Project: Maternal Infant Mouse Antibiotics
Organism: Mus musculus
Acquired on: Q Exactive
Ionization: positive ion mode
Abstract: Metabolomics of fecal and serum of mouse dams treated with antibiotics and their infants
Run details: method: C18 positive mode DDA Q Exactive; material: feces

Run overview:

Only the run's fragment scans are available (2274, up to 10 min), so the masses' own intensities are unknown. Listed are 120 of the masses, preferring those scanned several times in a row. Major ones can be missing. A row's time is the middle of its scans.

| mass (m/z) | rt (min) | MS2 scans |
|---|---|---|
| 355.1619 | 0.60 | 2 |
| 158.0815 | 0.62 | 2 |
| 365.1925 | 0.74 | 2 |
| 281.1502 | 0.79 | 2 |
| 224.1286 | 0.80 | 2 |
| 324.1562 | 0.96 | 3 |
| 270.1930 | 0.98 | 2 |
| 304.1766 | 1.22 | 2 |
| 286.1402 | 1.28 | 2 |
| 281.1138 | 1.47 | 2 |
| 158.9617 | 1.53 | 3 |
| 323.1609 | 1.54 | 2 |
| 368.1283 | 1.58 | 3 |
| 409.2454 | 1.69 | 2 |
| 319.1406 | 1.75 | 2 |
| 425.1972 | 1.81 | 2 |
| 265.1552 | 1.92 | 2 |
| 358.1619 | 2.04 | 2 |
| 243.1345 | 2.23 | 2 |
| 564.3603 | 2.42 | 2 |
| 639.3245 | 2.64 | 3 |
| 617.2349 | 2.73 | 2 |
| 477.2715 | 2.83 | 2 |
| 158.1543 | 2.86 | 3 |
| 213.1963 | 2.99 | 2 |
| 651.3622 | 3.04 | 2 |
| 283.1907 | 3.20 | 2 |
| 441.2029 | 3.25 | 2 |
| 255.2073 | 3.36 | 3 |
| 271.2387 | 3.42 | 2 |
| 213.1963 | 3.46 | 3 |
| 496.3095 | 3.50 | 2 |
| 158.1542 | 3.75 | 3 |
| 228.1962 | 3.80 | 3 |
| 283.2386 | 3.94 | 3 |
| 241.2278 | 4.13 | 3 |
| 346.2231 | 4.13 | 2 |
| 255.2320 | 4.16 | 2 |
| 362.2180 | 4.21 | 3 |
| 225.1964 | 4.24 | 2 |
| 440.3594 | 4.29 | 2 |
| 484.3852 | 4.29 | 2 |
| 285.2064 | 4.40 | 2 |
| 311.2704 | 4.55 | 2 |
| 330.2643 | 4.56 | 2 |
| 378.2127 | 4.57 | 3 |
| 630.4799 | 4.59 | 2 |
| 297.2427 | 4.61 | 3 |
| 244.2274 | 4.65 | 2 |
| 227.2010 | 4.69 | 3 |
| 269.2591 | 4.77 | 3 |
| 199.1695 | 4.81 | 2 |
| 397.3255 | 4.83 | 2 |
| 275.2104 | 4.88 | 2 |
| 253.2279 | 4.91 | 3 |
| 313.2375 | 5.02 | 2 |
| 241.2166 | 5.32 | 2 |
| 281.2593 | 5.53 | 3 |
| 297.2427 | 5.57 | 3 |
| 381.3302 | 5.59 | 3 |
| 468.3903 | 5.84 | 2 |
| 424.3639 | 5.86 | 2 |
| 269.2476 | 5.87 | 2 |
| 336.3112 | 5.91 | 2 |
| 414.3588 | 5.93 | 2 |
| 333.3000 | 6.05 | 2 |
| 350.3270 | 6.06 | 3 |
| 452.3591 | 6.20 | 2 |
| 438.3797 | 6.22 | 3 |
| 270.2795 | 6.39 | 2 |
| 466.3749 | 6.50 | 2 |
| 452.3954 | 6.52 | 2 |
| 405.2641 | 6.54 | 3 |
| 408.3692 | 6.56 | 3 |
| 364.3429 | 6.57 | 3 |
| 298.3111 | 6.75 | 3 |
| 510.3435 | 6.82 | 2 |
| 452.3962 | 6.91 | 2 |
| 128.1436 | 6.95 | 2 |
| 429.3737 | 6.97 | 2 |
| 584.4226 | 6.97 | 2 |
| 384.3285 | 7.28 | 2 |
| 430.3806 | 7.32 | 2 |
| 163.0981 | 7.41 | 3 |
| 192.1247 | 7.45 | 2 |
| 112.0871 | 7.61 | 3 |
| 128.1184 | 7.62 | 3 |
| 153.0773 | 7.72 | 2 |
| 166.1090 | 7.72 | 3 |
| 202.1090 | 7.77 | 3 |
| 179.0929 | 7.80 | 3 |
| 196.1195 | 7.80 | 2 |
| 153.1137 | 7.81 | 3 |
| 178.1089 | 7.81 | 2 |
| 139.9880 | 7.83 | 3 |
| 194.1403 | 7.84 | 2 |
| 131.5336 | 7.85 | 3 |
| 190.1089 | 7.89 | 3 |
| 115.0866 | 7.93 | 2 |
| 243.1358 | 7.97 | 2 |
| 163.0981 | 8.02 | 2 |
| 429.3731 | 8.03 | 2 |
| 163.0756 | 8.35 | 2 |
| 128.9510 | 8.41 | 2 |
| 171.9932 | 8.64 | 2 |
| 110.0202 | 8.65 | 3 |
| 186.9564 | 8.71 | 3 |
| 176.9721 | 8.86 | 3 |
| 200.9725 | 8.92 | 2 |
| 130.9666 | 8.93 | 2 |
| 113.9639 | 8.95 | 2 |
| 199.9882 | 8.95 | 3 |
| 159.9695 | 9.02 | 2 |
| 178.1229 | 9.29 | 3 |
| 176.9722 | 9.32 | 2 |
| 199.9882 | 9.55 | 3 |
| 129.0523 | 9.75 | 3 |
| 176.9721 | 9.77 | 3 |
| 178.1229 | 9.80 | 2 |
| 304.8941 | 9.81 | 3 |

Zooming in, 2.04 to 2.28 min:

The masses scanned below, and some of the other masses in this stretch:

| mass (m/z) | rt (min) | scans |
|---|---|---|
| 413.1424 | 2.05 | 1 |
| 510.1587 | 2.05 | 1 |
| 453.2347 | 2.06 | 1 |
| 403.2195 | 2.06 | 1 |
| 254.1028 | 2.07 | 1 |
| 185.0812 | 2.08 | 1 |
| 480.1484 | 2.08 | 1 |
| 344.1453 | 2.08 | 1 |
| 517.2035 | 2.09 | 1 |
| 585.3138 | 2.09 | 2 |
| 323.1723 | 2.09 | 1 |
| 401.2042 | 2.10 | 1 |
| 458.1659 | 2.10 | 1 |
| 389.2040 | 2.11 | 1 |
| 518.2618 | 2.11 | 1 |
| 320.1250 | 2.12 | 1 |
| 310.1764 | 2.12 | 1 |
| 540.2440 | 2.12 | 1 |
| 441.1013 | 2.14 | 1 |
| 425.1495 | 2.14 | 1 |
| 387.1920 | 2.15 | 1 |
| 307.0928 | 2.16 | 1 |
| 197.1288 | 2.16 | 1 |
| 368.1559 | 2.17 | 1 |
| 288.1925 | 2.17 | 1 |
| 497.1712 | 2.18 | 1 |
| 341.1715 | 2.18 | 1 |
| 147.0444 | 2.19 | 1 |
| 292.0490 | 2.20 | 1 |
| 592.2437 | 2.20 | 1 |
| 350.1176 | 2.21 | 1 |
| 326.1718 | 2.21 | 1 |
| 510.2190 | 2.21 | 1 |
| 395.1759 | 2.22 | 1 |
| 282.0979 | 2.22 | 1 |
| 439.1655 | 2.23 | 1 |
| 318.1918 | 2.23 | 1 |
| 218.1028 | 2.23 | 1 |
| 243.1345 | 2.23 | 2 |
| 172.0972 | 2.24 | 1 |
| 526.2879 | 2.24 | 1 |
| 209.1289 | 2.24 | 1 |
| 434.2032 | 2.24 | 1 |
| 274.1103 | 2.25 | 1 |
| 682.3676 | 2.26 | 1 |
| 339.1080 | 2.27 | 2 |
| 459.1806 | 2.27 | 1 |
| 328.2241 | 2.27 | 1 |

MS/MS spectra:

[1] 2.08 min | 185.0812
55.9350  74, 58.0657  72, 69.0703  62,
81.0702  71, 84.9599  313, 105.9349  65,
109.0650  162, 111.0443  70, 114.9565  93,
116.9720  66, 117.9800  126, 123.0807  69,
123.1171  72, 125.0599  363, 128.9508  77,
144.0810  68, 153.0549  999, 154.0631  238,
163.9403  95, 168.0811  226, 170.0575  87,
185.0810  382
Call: Ion C9H13O4+, likely [M+H]+ of C9H12O4; structure open.
Ranked candidates for C9H12O4 [M+H]+:
  0.26 3,4,5-Trimethoxyphenol, COc1cc(O)cc(OC)c1OC
  0.14 2,4,5-trimethoxyphenol, COc1cc(OC)c(OC)cc1O
  0.03 2,4,6-Trimethoxyphenol, COc1cc(OC)c(O)c(OC)c1
  0.57 none of these
Assigned peaks:
  185.0810 C9H13O4+ precursor
  154.0631 C8H10O3+•
  153.0549 C8H9O3+ (CH4O lost)
  125.0599 C7H9O2+ (C2H4O2 lost)
  123.0807 C8H11O+ (CH2O3 lost)
  111.0443 C6H7O2+ (C3H6O2 lost)
  109.0650 C7H9O+ (C2H4O3 lost)
  81.0702 C6H9+
  69.0703 C5H9+

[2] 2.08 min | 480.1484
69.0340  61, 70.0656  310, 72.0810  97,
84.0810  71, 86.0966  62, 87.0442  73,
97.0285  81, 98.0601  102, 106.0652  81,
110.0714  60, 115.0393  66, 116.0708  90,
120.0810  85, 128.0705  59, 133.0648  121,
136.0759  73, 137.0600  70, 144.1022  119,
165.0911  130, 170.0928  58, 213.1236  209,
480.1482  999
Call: Fragments with one fitting formula: 170.0928 C7H12N3O2+, 144.1022 C7H14NO2+, 137.0600 C8H9O2+, 136.0759 C8H10NO+, 128.0705 C6H10NO2+, 120.0810 C8H10N+, 116.0708 C5H10NO2+, 115.0393 C5H7O3+, 110.0714 C5H8N3+, 106.0652 C7H8N+, 98.0601 C5H8NO+, 97.0285 C5H5O2+, 87.0442 C4H7O2+, 86.0966 C5H12N+, 84.0810 C5H10N+, 72.0810 C4H10N+, 70.0656 C4H8N+, 69.0340 C4H5O+. Often a marker: 136.0759 (tyrosine immonium), 120.0810 (phenylalanine immonium), 110.0714 (histidine immonium); isomers are possible.

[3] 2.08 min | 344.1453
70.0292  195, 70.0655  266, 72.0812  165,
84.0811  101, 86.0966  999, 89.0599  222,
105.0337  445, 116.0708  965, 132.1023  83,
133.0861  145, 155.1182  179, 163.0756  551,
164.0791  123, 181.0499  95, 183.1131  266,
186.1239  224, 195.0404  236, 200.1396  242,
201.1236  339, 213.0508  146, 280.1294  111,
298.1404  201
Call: Neutral losses: CH2O2 to 298.1404, CH2O2 + H2O to 280.1294. Formula candidates: C14H22N3O7+ 0.75. If right, neutral C14H21N3O7, [M+H]+. Assuming C14H22N3O7+: assigned ions: 298.1404 C13H20N3O5+, 280.1294 C13H18N3O4+, 213.0508 C8H9N2O5+, 201.1236 C9H17N2O3+, 200.1396 C9H18N3O2+, 195.0404 C8H7N2O4+, 186.1239 C8H16N3O2+, 183.1131 C9H15N2O2+, 181.0499 C9H9O4+, 163.0756 C10H11O2+, 155.1182 C8H15N2O+, 133.0861 C6H13O3+, 132.1023 C6H14NO2+, 116.0708 C5H10NO2+, 105.0337 C7H5O+, 89.0599 C4H9O2+, 86.0966 C5H12N+, 84.0811 C5H10N+, 72.0812 C4H10N+, 70.0655 C4H8N+, 70.0292 C3H4NO+.

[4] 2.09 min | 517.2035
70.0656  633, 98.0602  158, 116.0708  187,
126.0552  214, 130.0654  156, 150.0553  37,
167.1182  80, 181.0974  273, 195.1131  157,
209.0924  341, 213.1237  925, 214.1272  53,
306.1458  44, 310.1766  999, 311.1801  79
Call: Fragments with one fitting formula: 167.1182 C9H15N2O+, 130.0654 C9H8N+, 126.0552 C6H8NO2+, 116.0708 C5H10NO2+, 98.0602 C5H8NO+, 70.0656 C4H8N+. Often a marker: 130.0654 (indole methylene), 70.0656 (proline immonium); isomers are possible.

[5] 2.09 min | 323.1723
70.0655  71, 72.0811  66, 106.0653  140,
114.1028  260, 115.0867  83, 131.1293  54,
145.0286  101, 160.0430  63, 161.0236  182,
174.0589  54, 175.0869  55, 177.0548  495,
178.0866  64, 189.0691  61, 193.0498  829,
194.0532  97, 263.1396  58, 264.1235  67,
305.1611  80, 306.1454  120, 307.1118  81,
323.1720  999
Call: Best ion formula, uncertain: C15H23N4O4+.
Assigned peaks:
  323.1720 C15H23N4O4+ precursor
  306.1454 C15H20N3O4+ (NH3 lost)
  305.1611 C15H21N4O3+ (H2O lost)
  264.1235 C14H18NO4+ (CH5N3 lost)
  263.1396 C14H19N2O3+ (CH4N2O lost)
  193.0498 C10H9O4+
  178.0866 C10H12NO2+
  177.0548 C10H9O3+
  175.0869 C10H11N2O+
  161.0236 C9H5O3+
  145.0286 C9H5O2+
  131.1293 C5H15N4+
  115.0867 C5H11N2O+
  114.1028 C5H12N3+
  106.0653 C7H8N+
  72.0811 C4H10N+
  70.0655 C4H8N+

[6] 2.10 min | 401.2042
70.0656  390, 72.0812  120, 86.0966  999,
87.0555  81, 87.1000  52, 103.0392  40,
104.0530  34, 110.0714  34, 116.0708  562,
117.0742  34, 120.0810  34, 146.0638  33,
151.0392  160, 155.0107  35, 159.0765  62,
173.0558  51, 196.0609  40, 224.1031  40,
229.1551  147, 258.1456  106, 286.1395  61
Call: Ion C17H29N4O7+, likely [M+H]+ of C17H28N4O7; structure open.
Assigned peaks:
  286.1395 C12H20N3O5+
  258.1456 C11H20N3O4+
  229.1551 C11H21N2O3+
  224.1031 C10H14N3O3+
  173.0558 C6H9N2O4+
  159.0765 C6H11N2O3+
  151.0392 C8H7O3+
  116.0708 C5H10NO2+
  87.0555 C3H7N2O+
  86.0966 C5H12N+
  72.0812 C4H10N+
  70.0656 C4H8N+

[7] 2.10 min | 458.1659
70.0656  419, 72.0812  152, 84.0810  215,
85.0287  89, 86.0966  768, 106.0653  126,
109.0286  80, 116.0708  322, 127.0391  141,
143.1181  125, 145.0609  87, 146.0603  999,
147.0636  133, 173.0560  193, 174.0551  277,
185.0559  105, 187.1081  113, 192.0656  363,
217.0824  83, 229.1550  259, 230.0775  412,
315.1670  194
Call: Fragments with one fitting formula: 173.0560 C6H9N2O4+, 145.0609 C5H9N2O3+, 143.1181 C7H15N2O+, 127.0391 C6H7O3+, 116.0708 C5H10NO2+, 109.0286 C6H5O2+, 106.0653 C7H8N+, 86.0966 C5H12N+, 85.0287 C4H5O2+, 84.0810 C5H10N+, 72.0812 C4H10N+, 70.0656 C4H8N+. Often a marker: 86.0966 (leucine or isoleucine immonium), 84.0810 (lysine or pipecolate immonium), 70.0656 (proline immonium); isomers are possible.

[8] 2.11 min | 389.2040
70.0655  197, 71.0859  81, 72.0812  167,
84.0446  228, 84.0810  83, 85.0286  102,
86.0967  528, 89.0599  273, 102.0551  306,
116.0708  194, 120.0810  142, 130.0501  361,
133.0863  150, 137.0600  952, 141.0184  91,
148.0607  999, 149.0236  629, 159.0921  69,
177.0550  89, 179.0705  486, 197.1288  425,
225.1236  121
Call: Best ion formula, uncertain: C16H29N4O7+.
Ranked candidates:
  0.06 Gln-Ile-Glu, CCC(C)C(NC(=O)C(N)CCC(N)=O)C(=O)NC(CCC(=O)O)C(=O)O as [M+H]+
  0.06 Gln-Leu-Glu, CC(C)CC(NC(=O)C(N)CCC(N)=O)C(=O)NC(CCC(=O)O)C(=O)O as [M+H]+
  0.04 CCC(C)C(NC(=O)C1CCC(=O)N1)C(=O)NC(CCC(=O)O)C(=O)O as [M+NH4]+ (in silico)
  0.84 none of these
Assigned peaks:
  225.1236 C11H17N2O3+
  197.1288 C10H17N2O2+
  179.0705 C10H11O3+
  177.0550 C10H9O3+
  159.0921 C10H11N2+
  149.0236 C8H5O3+
  148.0607 C5H10NO4+
  141.0184 C6H5O4+
  137.0600 C8H9O2+
  133.0863 C6H13O3+
  130.0501 C5H8NO3+
  120.0810 C8H10N+
  116.0708 C5H10NO2+
  102.0551 C4H8NO2+
  89.0599 C4H9O2+
  86.0967 C5H12N+
  85.0286 C4H5O2+
  84.0810 C5H10N+
  84.0446 C4H6NO+
  72.0812 C4H10N+
  71.0859 C5H11+
  70.0655 C4H8N+

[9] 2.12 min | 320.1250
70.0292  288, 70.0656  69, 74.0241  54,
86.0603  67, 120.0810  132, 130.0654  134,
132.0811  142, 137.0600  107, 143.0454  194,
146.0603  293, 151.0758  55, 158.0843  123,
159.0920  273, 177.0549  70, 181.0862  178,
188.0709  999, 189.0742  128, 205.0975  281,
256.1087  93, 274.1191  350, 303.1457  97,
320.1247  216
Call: [M+H]+ of C15H17N3O5; a weak lead is NC(CC(=O)NC(Cc1c[nH]c2ccccc12)C(=O)O)C(=O)O or something close to it. Class: Carboxylic acids and derivatives.
Ranked candidates for C15H17N3O5 [M+H]+:
  0.40 NC(CC(=O)NC(Cc1c[nH]c2ccccc12)C(=O)O)C(=O)O
  0.21 aspartyltryptophan, NC(CC(=O)O)C(=O)NC(Cc1c[nH]c2ccccc12)C(=O)O
  0.39 none of these
Assigned peaks:
  320.1247 C15H18N3O5+ precursor
  274.1191 C14H16N3O3+ (CH2O2 lost)
  256.1087 C14H14N3O2+ (CH2O2 + H2O lost)
  205.0975 C11H13N2O2+
  188.0709 C11H10NO2+
  181.0862 C10H13O3+
  177.0549 C10H9O3+
  159.0920 C10H11N2+
  158.0843 C10H10N2+•
  151.0758 C9H11O2+
  146.0603 C9H8NO+
  143.0454 C5H7N2O3+
  137.0600 C8H9O2+
  132.0811 C9H10N+
  130.0654 C9H8N+
  120.0810 C8H10N+
  86.0603 C4H8NO+
  74.0241 C2H4NO2+
  70.0656 C4H8N+
  70.0292 C3H4NO+

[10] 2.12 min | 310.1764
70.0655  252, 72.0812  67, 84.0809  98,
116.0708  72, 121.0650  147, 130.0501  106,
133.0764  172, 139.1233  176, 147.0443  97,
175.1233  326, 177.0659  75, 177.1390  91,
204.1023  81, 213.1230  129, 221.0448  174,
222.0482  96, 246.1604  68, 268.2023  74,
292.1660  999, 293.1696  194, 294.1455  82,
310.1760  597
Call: Best ion formula, uncertain: C15H24N3O4+.
Assigned peaks:
  310.1760 C15H24N3O4+ precursor
  294.1455 C14H20N3O4+ (CH4 lost)
  292.1660 C15H22N3O3+ (H2O lost)
  246.1604 C14H20N3O+ (CH2O2 + H2O lost)
  213.1230 C10H17N2O3+ (C5H7NO lost)
  204.1023 C12H14NO2+
  177.1390 C11H17N2+
  177.0659 C9H9N2O2+
  175.1233 C11H15N2+
  147.0443 C9H7O2+
  139.1233 C8H15N2+
  133.0764 C8H9N2+
  130.0501 C5H8NO3+
  121.0650 C8H9O+
  116.0708 C5H10NO2+
  84.0809 C5H10N+
  72.0812 C4H10N+
  70.0655 C4H8N+

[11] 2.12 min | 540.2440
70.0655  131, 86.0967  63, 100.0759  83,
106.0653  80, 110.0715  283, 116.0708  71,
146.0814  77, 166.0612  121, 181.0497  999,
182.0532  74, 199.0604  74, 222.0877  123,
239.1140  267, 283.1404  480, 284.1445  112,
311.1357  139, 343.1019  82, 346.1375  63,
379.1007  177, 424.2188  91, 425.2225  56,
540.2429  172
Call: Ion C25H35N5NaO7+, likely [M+Na]+ of C25H35N5O7; structure open. A better scan would help confirm this.
Ranked candidates for C25H35N5O7 [M+Na]+:
  0.14 O=C1CCC(C(=O)N2CCCC2C(=O)N2CCCC2C(=O)N2CCCC2C(=O)N2CCCC2C(=O)O)N1 (in silico)
  0.86 none of these
Assigned peaks:
  540.2429 C25H35N5NaO7+ precursor
  346.1375 C15H21N3NaO5+
  343.1019 C14H16N4NaO5+
  311.1357 C13H19N4O5+
  283.1404 C12H19N4O4+
  239.1140 C10H15N4O3+
  222.0877 C10H12N3O3+
  166.0612 C7H8N3O2+
  146.0814 C6H12NO3+
  116.0708 C5H10NO2+
  110.0715 C5H8N3+
  106.0653 C7H8N+
  100.0759 C5H10NO+
  86.0967 C5H12N+
  70.0655 C4H8N+

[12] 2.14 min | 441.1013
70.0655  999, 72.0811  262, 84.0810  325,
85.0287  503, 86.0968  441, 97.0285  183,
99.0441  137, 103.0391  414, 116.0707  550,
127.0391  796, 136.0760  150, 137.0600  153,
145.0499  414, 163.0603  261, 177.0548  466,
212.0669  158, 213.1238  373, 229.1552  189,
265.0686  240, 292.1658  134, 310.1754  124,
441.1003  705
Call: Neutral losses: C6H8O6 to 265.0686. Fragments with one fitting formula: 163.0603 C6H11O5+, 145.0499 C6H9O4+, 137.0600 C8H9O2+, 136.0760 C8H10NO+, 127.0391 C6H7O3+, 116.0707 C5H10NO2+, 103.0391 C4H7O3+, 99.0441 C5H7O2+, 97.0285 C5H5O2+, 86.0968 C5H12N+, 85.0287 C4H5O2+, 84.0810 C5H10N+, 72.0811 C4H10N+, 70.0655 C4H8N+. Often a marker: 163.0603 (hexose oxonium), 136.0760 (tyrosine immonium), 86.0968 (leucine or isoleucine immonium); isomers are possible.

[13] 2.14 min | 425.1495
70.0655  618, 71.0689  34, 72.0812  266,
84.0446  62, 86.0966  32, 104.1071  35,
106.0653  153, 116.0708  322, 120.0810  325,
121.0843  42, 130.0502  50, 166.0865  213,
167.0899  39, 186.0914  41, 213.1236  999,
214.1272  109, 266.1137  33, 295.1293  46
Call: Best ion formula, uncertain: C18H25N4O6S+.
Assigned peaks:
  295.1293 C14H19N2O5+
  213.1236 C10H17N2O3+
  186.0914 C12H12NO+
  166.0865 C9H12NO2+
  130.0502 C5H8NO3+
  120.0810 C8H10N+
  116.0708 C5H10NO2+
  106.0653 C7H8N+
  84.0446 C4H6NO+
  72.0812 C4H10N+
  70.0655 C4H8N+

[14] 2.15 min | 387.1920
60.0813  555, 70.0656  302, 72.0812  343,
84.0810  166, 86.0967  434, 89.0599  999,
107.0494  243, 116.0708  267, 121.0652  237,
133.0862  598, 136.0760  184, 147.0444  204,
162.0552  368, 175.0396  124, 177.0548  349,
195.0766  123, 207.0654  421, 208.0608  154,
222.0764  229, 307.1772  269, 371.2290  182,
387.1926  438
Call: Best ion formula, uncertain: C21H27N2O5+.
Ranked candidates for C21H26N2O5 [M+H]+:
  0.19 Olodaterol, COc1ccc(CC(C)(C)NCC(O)c2cc(O)cc3c2OCC(=O)N3)cc1
  0.81 none of these
Assigned peaks:
  387.1926 C21H27N2O5+ precursor
  222.0764 C11H12NO4+
  208.0608 C10H10NO4+
  207.0654 C11H11O4+
  195.0766 C9H11N2O3+
  177.0548 C10H9O3+
  175.0396 C10H7O3+
  162.0552 C9H8NO2+
  147.0444 C9H7O2+
  136.0760 C8H10NO+
  121.0652 C8H9O+
  116.0708 C5H10NO2+
  107.0494 C7H7O+
  86.0967 C5H12N+
  84.0810 C5H10N+
  72.0812 C4H10N+
  70.0656 C4H8N+
  60.0813 C3H10N+

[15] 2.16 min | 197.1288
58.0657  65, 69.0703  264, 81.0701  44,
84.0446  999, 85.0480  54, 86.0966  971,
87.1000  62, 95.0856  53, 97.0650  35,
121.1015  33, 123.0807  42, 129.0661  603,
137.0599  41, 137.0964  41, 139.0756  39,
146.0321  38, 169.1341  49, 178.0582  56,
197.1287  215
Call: Composition C10H17N2O2+; not identified further. Possibly formed in the source.
Assigned peaks:
  197.1287 C10H17N2O2+ precursor
  169.1341 C9H17N2O+ (CO lost)
  137.0964 C9H13O+ (CH4N2O lost)
  137.0599 C8H9O2+ (C2H8N2 lost)
  129.0661 C5H9N2O2+ (C5H8 lost)
  123.0807 C8H11O+ (C2H6N2O lost)
  95.0856 C7H11+
  86.0966 C5H12N+
  84.0446 C4H6NO+
  81.0701 C6H9+
  69.0703 C5H9+
  58.0657 C3H8N+

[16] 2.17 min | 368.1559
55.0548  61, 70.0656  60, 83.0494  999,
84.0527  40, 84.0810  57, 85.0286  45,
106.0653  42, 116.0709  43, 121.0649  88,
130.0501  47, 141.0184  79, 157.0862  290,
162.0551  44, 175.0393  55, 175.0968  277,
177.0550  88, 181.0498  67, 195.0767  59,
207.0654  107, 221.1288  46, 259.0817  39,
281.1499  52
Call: Ion C14H26NO10+, likely [M+NH4]+ of C14H22O10; structure open.
Assigned peaks:
  207.0654 C11H11O4+
  181.0498 C9H9O4+
  177.0550 C10H9O3+
  175.0968 C8H15O4+
  175.0393 C10H7O3+
  162.0551 C9H8NO2+
  157.0862 C8H13O3+
  141.0184 C6H5O4+
  121.0649 C8H9O+
  85.0286 C4H5O2+
  83.0494 C5H7O+
  55.0548 C4H7+

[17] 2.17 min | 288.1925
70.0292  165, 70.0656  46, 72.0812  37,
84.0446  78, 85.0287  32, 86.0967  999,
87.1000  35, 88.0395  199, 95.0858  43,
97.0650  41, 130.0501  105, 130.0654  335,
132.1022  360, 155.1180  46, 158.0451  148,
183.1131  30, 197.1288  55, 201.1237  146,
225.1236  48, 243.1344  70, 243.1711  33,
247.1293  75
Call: Ion C13H26N3O4+, likely [M+H]+ of C13H25N3O4; structure open. A better scan would help confirm this.
Assigned peaks:
  243.1344 C11H19N2O4+ (C2H7N lost)
  225.1236 C11H17N2O3+
  201.1237 C9H17N2O3+ (C4H9NO lost)
  197.1288 C10H17N2O2+ (C3H9NO2 lost)
  158.0451 C6H8NO4+
  155.1180 C8H15N2O+
  132.1022 C6H14NO2+
  130.0654 C9H8N+
  130.0501 C5H8NO3+
  97.0650 C6H9O+
  95.0858 C7H11+
  88.0395 C3H6NO2+
  86.0967 C5H12N+
  84.0446 C4H6NO+
  70.0656 C4H8N+
  70.0292 C3H4NO+

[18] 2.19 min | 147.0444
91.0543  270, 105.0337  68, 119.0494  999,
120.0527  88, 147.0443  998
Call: Composition C9H7O2+; not identified further. Possibly formed in the source.
Assigned peaks:
  147.0443 C9H7O2+ precursor
  119.0494 C8H7O+ (CO lost)
  105.0337 C7H5O+ (C2H2O lost)
  91.0543 C7H7+ (C2O2 lost)

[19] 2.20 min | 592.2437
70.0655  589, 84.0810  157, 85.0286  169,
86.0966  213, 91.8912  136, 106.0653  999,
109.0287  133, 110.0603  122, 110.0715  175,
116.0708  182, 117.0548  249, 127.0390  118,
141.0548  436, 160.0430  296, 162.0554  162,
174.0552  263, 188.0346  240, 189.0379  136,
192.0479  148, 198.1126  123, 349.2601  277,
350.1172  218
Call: Fragments with one fitting formula: 141.0548 C7H9O3+, 127.0390 C6H7O3+, 117.0548 C5H9O3+, 116.0708 C5H10NO2+, 110.0715 C5H8N3+, 110.0603 C6H8NO+, 109.0287 C6H5O2+, 106.0653 C7H8N+, 86.0966 C5H12N+, 85.0286 C4H5O2+, 84.0810 C5H10N+, 70.0655 C4H8N+. Often a marker: 110.0715 (histidine immonium), 86.0966 (leucine or isoleucine immonium), 84.0810 (lysine or pipecolate immonium); isomers are possible.

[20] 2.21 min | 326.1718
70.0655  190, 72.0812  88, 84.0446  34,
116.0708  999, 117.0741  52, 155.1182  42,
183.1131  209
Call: Composition C15H24N3O5+; not identified further.
Ranked candidates:
  0.10 Glu-Val-Pro, CC(C)C(NC(=O)C(N)CCC(=O)O)C(=O)N1CCCC1C(=O)O as [M+H-H2O]+
  0.07 CC(C)C(NC(=O)C1CCC(=O)N1)C(=O)N1CCCC1C(=O)O as [M+H]+ (in silico)
  0.83 none of these
Assigned peaks:
  183.1131 C9H15N2O2+
  155.1182 C8H15N2O+
  116.0708 C5H10NO2+
  72.0812 C4H10N+
  70.0655 C4H8N+

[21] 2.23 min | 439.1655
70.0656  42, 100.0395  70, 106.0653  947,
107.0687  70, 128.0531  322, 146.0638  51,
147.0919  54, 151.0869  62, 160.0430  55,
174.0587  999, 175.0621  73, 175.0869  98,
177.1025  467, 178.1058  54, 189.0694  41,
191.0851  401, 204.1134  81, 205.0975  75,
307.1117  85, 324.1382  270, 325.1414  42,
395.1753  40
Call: Ion C19H27N4O6S+, likely [M+H]+ of C19H26N4O6S; structure open.
Assigned peaks:
  324.1382 C15H22N3O3S+
  307.1117 C15H19N2O3S+
  205.0975 C11H13N2O2+
  204.1134 C11H14N3O+
  177.1025 C10H13N2O+
  175.0869 C10H11N2O+
  174.0587 C7H12NO2S+
  160.0430 C6H10NO2S+
  151.0869 C8H11N2O+
  147.0919 C9H11N2+
  146.0638 C6H12NOS+
  128.0531 C6H10NS+
  106.0653 C7H8N+
  100.0395 C4H6NO2+
  70.0656 C4H8N+

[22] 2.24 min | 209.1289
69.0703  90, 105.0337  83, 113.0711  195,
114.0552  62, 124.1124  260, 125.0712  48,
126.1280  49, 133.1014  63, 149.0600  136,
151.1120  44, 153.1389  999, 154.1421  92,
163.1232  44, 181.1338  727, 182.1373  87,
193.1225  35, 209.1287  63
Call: Composition C11H17N2O2+; not identified further.
Assigned peaks:
  209.1287 C11H17N2O2+ precursor
  181.1338 C10H17N2O+ (CO lost)
  163.1232 C10H15N2+ (CH2O2 lost)
  153.1389 C9H17N2+ (C2O2 lost)
  151.1120 C10H15O+ (CH2N2O lost)
  149.0600 C9H9O2+ (C2H8N2 lost)
  133.1014 C10H13+ (CH4N2O2 lost)
  126.1280 C8H16N+ (C3HNO2 lost)
  125.0712 C6H9N2O+ (C5H8O lost)
  124.1124 C8H14N+ (C3H3NO2 lost)
  114.0552 C5H8NO2+ (C6H9N lost)
  113.0711 C5H9N2O+ (C6H8O lost)
  105.0337 C7H5O+
  69.0703 C5H9+

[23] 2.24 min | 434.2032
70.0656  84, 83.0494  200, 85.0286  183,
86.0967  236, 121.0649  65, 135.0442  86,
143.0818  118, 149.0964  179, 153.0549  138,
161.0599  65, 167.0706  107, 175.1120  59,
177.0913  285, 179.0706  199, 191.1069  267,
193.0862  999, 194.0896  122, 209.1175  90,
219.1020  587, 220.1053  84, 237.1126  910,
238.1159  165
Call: Composition C19H32NO10+; not identified further.
Assigned peaks:
  237.1126 C13H17O4+
  219.1020 C13H15O3+
  209.1175 C12H17O3+
  193.0862 C11H13O3+
  191.1069 C12H15O2+
  179.0706 C10H11O3+
  177.0913 C11H13O2+
  175.1120 C12H15O+
  167.0706 C9H11O3+
  161.0599 C10H9O2+
  153.0549 C8H9O3+
  149.0964 C10H13O+
  135.0442 C8H7O2+
  121.0649 C8H9O+
  85.0286 C4H5O2+
  83.0494 C5H7O+

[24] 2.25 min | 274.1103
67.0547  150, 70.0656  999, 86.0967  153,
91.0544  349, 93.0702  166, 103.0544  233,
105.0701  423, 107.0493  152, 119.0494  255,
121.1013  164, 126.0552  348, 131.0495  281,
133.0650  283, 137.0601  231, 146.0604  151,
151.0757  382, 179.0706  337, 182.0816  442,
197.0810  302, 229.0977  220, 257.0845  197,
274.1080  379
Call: Composition C12H20NO4S+; not identified further.
Assigned peaks:
  274.1080 C12H20NO4S+ precursor
  257.0845 C12H17O4S+ (NH3 lost)
  197.0810 C10H13O4+ (C2H7NS lost)
  182.0816 C9H12NO3+ (C3H8OS lost)
  179.0706 C10H11O3+
  151.0757 C9H11O2+
  146.0604 C9H8NO+
  137.0601 C8H9O2+
  133.0650 C9H9O+
  131.0495 C9H7O+
  126.0552 C6H8NO2+
  121.1013 C9H13+
  119.0494 C8H7O+
  107.0493 C7H7O+
  105.0701 C8H9+
  103.0544 C8H7+
  93.0702 C7H9+
  91.0544 C7H7+
  86.0967 C5H12N+
  70.0656 C4H8N+
  67.0547 C5H7+

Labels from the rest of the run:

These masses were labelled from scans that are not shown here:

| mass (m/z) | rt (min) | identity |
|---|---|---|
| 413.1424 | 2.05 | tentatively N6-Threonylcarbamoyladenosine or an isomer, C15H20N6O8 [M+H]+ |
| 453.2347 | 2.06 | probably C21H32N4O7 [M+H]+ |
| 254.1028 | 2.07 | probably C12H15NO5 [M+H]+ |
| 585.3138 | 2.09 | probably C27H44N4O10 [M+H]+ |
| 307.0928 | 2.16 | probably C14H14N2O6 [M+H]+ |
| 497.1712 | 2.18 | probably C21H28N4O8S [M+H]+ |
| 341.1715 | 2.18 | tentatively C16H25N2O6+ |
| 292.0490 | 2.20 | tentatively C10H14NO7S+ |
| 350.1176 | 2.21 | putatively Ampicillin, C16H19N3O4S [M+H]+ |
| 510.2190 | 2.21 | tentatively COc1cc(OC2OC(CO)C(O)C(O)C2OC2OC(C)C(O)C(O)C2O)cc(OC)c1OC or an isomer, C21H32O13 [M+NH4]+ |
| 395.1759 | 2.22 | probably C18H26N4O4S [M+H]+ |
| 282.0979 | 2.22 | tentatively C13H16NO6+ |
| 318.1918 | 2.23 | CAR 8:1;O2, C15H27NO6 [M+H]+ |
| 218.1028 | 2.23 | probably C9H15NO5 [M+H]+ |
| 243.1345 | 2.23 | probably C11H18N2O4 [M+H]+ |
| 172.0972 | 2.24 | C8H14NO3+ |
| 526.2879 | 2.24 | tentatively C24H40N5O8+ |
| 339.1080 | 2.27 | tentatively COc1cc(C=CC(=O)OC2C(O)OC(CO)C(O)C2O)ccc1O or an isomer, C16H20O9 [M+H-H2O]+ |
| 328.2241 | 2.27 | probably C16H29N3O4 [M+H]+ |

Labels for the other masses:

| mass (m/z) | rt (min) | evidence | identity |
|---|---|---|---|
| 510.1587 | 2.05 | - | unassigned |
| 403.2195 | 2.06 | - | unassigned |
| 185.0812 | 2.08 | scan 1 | probably C9H12O4 [M+H]+ |
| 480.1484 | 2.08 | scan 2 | unassigned |
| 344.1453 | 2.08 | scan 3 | unassigned |
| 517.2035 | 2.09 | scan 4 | unassigned |
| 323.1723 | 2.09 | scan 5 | tentatively C15H23N4O4+ |
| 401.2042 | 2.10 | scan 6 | probably C17H28N4O7 [M+H]+ |
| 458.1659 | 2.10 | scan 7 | unassigned |
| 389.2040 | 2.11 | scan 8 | tentatively C16H29N4O7+ |
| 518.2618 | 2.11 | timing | probably [M+H]+ of the molecule that gives 540.2440 (C25H35N5O7) |
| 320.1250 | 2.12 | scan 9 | tentatively NC(CC(=O)NC(Cc1c[nH]c2ccccc12)C(=O)O)C(=O)O or an isomer, C15H17N3O5 [M+H]+ |
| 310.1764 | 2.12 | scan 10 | tentatively C15H24N3O4+ |
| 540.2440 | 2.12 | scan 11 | probably C25H35N5O7 [M+Na]+ |
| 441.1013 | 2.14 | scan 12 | unassigned |
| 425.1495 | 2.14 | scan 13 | tentatively C18H25N4O6S+ |
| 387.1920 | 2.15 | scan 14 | tentatively C21H27N2O5+ |
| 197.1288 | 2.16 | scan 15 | C10H17N2O2+ |
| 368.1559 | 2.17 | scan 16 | probably C14H22O10 [M+NH4]+ |
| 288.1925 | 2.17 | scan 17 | probably C13H25N3O4 [M+H]+ |
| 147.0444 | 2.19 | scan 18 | C9H7O2+ |
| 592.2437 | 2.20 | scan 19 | unassigned |
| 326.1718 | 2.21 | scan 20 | C15H24N3O5+ |
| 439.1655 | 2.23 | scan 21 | probably C19H26N4O6S [M+H]+ |
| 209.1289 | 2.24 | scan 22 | C11H17N2O2+ |
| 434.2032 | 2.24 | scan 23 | C19H32NO10+ |
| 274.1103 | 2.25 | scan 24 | C12H20NO4S+ |
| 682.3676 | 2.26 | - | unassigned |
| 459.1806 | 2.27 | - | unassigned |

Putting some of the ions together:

- At 2.12 min, 2 masses probably come from one molecule, C25H35N5O7: 540.2440 [M+Na]+ and 518.2618 [M+H]+.